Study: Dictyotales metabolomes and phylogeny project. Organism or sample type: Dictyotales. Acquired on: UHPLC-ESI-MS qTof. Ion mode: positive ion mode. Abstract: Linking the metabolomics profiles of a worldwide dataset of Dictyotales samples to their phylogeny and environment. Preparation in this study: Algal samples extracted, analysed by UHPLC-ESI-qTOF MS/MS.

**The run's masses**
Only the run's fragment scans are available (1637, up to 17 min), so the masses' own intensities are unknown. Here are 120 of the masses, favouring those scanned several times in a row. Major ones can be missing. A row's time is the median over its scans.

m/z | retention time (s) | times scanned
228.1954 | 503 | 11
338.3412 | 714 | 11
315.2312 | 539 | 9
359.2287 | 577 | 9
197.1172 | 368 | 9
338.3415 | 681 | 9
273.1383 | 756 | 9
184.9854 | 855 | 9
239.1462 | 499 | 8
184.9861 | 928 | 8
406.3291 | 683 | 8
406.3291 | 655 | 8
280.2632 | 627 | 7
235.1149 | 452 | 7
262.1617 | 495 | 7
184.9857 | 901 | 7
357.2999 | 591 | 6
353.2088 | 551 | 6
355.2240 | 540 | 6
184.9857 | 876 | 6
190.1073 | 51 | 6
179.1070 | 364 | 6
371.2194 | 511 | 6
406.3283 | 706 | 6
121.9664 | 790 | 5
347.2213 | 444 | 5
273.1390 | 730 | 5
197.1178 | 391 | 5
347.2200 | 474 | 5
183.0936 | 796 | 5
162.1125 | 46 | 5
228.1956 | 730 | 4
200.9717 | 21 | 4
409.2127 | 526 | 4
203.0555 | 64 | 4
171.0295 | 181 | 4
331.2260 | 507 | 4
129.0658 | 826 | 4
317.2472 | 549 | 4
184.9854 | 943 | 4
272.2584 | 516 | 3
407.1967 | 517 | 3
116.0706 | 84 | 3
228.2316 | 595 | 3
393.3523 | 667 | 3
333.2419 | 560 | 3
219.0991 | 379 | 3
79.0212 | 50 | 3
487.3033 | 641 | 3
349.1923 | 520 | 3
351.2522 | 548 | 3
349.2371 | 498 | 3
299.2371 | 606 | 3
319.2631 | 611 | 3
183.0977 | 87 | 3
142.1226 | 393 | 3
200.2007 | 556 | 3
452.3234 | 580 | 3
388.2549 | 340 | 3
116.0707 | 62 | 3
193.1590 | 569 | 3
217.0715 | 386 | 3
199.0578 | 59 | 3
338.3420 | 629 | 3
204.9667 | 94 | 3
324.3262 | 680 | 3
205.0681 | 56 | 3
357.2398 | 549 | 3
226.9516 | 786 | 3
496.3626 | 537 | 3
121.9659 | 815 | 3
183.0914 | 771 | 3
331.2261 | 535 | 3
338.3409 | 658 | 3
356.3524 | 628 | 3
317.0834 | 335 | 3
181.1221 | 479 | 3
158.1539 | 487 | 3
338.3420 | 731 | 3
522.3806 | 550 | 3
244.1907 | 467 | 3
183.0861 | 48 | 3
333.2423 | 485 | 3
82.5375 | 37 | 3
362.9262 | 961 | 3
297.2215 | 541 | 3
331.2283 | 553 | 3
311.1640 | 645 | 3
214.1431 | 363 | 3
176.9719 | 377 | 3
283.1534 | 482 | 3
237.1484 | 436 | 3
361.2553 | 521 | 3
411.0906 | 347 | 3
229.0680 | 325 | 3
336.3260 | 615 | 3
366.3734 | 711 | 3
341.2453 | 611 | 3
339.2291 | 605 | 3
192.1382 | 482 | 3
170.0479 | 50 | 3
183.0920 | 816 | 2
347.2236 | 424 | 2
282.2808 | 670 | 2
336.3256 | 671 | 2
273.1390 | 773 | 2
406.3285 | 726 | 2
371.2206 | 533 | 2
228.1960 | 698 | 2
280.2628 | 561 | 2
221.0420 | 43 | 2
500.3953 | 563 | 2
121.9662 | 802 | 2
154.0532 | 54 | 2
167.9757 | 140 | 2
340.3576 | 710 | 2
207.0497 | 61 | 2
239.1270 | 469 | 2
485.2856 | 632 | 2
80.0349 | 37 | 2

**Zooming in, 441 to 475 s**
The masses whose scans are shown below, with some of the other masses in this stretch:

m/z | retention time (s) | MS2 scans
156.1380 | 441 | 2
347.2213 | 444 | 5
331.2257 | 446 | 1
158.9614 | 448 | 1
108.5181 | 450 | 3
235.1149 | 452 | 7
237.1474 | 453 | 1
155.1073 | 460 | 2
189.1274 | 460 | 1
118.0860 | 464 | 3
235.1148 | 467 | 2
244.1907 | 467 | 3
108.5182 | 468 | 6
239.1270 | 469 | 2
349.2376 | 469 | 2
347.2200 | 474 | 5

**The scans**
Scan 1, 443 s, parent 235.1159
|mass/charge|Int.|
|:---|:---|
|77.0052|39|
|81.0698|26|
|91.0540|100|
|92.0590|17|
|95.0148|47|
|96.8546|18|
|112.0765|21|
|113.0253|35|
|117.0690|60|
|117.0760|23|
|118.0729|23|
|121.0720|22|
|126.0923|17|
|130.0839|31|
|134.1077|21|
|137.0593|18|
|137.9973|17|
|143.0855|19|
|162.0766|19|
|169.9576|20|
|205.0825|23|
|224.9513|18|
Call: Small ions: 143.0855 C11H11+, 117.0690 C9H9+, 112.0765 C6H10NO+, 91.0540 C7H7+, 81.0698 C6H9+.

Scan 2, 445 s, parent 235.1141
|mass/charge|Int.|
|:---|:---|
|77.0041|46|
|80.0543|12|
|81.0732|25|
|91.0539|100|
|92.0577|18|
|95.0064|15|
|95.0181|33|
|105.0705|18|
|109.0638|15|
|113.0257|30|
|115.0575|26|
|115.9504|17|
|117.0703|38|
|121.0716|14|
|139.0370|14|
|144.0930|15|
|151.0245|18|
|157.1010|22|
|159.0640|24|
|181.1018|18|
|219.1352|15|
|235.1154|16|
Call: Small ions: 157.1010 C12H13+, 117.0703 C9H9+, 105.0705 C8H9+, 91.0539 C7H7+.

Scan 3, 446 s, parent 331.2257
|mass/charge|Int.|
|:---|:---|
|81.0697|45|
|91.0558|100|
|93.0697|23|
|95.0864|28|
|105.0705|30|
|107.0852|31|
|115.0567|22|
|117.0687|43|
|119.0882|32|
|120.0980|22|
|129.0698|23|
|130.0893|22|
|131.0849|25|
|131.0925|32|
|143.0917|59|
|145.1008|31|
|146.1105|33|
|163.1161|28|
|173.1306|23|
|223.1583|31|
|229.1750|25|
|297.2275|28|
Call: Peaks explained: 145.1008 C11H13+, 131.0849 C10H11+, 107.0852 C8H11+, 105.0705 C8H9+, 95.0864 C7H11+, 81.0697 C6H9+. Ion formula C21H31O3+; adduct and structure open. Much of the strong signal is not assigned to this ion.

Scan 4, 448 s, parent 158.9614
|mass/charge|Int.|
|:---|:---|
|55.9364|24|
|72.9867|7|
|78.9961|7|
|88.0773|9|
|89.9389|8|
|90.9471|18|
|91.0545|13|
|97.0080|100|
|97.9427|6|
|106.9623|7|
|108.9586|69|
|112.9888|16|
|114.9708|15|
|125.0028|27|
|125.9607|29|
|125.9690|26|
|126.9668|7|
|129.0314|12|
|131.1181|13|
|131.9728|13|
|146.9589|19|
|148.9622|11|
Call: Likely salt cluster ion.

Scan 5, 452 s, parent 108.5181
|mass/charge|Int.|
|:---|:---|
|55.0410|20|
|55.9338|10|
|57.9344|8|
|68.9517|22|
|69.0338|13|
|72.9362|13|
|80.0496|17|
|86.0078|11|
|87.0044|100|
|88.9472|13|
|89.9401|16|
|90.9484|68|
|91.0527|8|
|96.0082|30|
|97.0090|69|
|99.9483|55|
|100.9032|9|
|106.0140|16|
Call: Unknown.

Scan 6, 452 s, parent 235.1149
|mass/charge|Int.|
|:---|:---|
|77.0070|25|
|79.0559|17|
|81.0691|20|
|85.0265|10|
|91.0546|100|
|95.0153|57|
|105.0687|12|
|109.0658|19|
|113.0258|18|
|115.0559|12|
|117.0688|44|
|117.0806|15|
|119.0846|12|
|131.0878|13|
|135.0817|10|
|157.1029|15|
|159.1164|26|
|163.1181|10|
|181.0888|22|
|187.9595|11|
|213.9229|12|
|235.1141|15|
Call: Small ions: 159.1164 C12H15+, 119.0846 C9H11+, 91.0546 C7H7+, 81.0691 C6H9+.

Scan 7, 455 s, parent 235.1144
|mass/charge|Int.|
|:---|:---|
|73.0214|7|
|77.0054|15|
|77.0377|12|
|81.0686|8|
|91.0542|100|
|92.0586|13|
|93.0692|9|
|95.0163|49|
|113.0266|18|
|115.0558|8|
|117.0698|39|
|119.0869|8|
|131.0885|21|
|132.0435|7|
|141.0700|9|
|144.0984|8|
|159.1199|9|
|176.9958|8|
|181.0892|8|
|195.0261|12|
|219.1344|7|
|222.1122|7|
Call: Best ion formula, uncertain: C14H19OS+.

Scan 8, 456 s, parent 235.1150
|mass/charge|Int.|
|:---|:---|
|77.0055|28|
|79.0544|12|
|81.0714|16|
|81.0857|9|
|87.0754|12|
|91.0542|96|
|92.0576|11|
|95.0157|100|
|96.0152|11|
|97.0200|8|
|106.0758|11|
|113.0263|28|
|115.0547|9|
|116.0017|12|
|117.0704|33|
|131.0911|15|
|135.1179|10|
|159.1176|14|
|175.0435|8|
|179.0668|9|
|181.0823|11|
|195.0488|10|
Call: Small ions: 159.1176 C12H15+, 117.0704 C9H9+, 115.0547 C9H7+, 91.0542 C7H7+, 79.0544 C6H7+.

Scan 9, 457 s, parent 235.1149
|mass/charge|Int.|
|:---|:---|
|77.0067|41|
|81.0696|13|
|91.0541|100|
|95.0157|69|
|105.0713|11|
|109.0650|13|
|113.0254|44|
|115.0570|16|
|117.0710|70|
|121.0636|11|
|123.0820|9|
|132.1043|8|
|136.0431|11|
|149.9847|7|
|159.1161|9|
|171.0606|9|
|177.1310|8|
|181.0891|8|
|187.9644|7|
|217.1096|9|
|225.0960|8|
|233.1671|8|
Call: Small ions: 159.1161 C12H15+, 109.0650 C7H9O+, 91.0541 C7H7+, 81.0696 C6H9+.

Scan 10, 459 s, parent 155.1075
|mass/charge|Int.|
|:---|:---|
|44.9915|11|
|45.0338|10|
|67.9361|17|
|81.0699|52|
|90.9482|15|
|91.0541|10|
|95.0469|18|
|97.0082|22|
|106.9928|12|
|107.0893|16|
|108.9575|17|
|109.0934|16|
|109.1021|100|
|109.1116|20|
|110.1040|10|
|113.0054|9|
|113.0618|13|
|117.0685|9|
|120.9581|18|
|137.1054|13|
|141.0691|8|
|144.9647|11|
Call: Mass differences fit C3H6 to 113.0618, CH2O2 to 109.1021. Small ions: 109.1021 C8H13+, 81.0699 C6H9+, 45.0338 C2H5O+.

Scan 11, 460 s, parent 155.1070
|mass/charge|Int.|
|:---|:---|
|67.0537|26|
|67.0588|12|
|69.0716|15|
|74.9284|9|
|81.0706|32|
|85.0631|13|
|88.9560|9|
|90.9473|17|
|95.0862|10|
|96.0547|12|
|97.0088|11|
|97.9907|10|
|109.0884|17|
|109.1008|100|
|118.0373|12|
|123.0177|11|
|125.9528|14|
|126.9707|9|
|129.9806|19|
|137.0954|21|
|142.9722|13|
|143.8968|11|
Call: Mass differences fit CH2O2 to 109.1008, C2H4O2 to 95.0862. Fragments: 109.1008 C8H13+, 81.0706 C6H9+. C9H15O2+; most likely C9H14O2 as [M+H]+. No structure assigned.

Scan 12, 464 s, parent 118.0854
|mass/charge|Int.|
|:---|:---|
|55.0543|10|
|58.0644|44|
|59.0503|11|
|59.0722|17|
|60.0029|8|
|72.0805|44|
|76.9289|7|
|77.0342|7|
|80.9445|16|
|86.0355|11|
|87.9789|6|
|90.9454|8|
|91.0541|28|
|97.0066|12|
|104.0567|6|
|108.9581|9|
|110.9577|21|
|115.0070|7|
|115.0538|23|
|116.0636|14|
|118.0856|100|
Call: Mass differences fit CH2O2 to 72.0805, C2H4O2 to 58.0644. Ion formula C5H12NO2+; adduct and structure open. A better scan would help confirm this.

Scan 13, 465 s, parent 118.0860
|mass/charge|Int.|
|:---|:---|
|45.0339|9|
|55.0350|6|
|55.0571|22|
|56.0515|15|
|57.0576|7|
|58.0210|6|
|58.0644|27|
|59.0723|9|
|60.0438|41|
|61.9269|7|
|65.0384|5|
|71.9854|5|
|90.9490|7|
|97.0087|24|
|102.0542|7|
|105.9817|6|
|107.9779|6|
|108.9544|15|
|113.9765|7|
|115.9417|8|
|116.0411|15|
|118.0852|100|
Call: Mass differences fit C2H4O2 to 58.0644. Fragment formulas: 60.0438 C2H6NO+, 58.0644 C3H8N+. Ion formula C5H12NO2+; adduct and structure open.

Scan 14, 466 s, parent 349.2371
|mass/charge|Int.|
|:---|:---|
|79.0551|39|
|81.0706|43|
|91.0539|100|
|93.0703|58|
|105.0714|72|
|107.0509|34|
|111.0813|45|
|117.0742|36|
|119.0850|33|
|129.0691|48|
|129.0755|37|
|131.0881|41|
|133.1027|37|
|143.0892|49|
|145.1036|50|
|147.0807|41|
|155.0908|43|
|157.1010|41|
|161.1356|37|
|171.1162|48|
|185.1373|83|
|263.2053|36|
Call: Fragments: 93.0703 C7H9+, 91.0539 C7H7+. Ion formula C21H33O4+; adduct and structure open. Much of the strong signal is not assigned to this ion.

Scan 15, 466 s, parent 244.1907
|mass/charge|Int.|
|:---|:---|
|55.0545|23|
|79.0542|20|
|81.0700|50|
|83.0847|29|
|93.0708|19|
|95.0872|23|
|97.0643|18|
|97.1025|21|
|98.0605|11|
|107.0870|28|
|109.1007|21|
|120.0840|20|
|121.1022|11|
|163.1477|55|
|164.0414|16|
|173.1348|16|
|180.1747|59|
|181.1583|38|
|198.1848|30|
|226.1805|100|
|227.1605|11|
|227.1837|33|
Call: Assigned product ions: 226.1805 C13H24NO2+, 180.1747 C12H22N+, 163.1477 C12H19+. Ion formula C13H26NO3+; adduct and structure open.

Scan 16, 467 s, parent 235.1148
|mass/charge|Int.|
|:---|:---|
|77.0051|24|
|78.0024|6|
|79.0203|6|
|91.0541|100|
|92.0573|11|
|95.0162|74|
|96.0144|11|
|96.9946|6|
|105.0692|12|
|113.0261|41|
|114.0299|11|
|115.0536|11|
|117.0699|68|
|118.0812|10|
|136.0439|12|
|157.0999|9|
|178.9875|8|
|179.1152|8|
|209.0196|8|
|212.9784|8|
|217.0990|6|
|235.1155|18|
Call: Small ions: 117.0699 C9H9+, 115.0536 C9H7+, 105.0692 C8H9+, 91.0541 C7H7+.

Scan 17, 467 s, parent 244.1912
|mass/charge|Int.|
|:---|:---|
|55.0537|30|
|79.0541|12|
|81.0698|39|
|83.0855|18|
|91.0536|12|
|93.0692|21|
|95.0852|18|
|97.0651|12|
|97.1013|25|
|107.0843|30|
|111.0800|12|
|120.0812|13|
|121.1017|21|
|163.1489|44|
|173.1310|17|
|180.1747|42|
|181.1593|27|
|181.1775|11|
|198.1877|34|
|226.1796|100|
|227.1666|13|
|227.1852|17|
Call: Peaks explained: 226.1796 C13H24NO2+, 163.1489 C12H19+. Ion formula C13H26NO3+; adduct and structure open.

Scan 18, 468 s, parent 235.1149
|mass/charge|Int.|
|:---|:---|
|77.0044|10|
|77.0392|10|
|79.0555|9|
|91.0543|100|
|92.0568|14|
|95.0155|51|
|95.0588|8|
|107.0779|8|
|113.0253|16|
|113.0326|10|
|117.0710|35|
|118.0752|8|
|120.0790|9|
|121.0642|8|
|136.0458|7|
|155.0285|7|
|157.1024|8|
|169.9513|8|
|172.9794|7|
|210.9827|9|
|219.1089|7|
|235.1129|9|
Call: Small ions: 91.0543 C7H7+, 77.0392 C6H5+.

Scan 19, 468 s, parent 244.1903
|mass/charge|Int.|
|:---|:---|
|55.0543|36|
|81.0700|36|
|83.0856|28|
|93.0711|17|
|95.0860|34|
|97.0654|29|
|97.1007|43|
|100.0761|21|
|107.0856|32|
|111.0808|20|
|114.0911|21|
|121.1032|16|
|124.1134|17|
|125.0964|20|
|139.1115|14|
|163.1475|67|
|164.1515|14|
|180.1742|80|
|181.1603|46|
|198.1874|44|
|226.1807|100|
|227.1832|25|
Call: Fragment formulas: 226.1807 C13H24NO2+, 180.1742 C12H22N+. C13H26NO3+; most likely C13H25NO3 as [M+H]+. No structure assigned.
Ranked candidates for C13H25NO3 [M+H]+:
13-amino-13-oxotridecanoic acid, NC(=O)CCCCCCCCCCCC(=O)O (in silico) 21%
not listed 79%

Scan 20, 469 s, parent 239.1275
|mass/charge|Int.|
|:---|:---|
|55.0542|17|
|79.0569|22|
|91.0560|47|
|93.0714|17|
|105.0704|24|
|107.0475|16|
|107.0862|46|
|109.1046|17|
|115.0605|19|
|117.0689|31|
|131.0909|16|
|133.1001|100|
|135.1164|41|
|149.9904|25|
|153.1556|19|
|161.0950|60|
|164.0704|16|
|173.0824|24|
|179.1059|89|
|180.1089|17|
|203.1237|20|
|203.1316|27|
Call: Mass differences fit C2H4O2 to 179.1059, C5H8O4 to 107.0862. Small ions: 135.1164 C10H15+, 107.0862 C8H11+, 105.0704 C8H9+, 55.0542 C4H7+.

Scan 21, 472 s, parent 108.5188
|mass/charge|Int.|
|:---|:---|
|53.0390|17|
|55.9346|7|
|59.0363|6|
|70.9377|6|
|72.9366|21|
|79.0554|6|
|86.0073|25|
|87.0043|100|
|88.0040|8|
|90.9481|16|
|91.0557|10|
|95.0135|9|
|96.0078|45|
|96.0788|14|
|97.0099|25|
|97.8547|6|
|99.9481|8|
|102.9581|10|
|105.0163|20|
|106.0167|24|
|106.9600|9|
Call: No annotation.

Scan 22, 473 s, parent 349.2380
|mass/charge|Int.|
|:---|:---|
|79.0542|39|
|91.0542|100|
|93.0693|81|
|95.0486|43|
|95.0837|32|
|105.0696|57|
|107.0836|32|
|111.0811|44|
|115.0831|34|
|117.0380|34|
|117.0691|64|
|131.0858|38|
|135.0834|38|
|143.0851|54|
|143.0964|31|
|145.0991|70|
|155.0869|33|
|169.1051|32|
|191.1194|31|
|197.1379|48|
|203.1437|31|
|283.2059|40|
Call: Fragments: 117.0691 C9H9+, 93.0693 C7H9+, 91.0542 C7H7+. Best ion formula, uncertain: C21H33O4+. Much of the strong signal is not assigned to this ion.

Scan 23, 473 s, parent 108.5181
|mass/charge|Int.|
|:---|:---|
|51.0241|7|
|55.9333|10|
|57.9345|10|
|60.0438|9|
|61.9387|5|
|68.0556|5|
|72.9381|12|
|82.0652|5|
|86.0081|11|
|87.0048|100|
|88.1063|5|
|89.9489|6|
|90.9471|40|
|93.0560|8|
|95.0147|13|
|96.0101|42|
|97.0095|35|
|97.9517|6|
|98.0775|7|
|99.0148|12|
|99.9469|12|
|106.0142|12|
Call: Not annotated.

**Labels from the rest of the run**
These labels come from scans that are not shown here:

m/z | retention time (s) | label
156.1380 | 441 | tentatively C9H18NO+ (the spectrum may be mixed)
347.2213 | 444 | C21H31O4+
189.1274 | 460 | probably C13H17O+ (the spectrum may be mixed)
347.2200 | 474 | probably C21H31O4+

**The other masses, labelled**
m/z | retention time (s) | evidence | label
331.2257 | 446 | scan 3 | probably C21H31O3+ (the spectrum may be mixed)
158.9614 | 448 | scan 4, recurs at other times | probably a salt cluster ion (perhaps background, or a peak's tail)
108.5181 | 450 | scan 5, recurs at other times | no label (perhaps background, or a peak's tail)
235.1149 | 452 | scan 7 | tentatively C14H19OS+
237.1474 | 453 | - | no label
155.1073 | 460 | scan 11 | probably C9H14O2 [M+H]+
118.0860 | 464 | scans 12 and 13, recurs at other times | probably C5H12NO2+ (perhaps background, or a peak's tail)
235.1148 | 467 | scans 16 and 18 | no label
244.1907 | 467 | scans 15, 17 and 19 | probably C13H25NO3 [M+H]+
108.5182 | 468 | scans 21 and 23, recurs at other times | no label (perhaps background, or a peak's tail)
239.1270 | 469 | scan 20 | no label
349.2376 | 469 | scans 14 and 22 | probably C21H33O4+ (the spectrum may be mixed)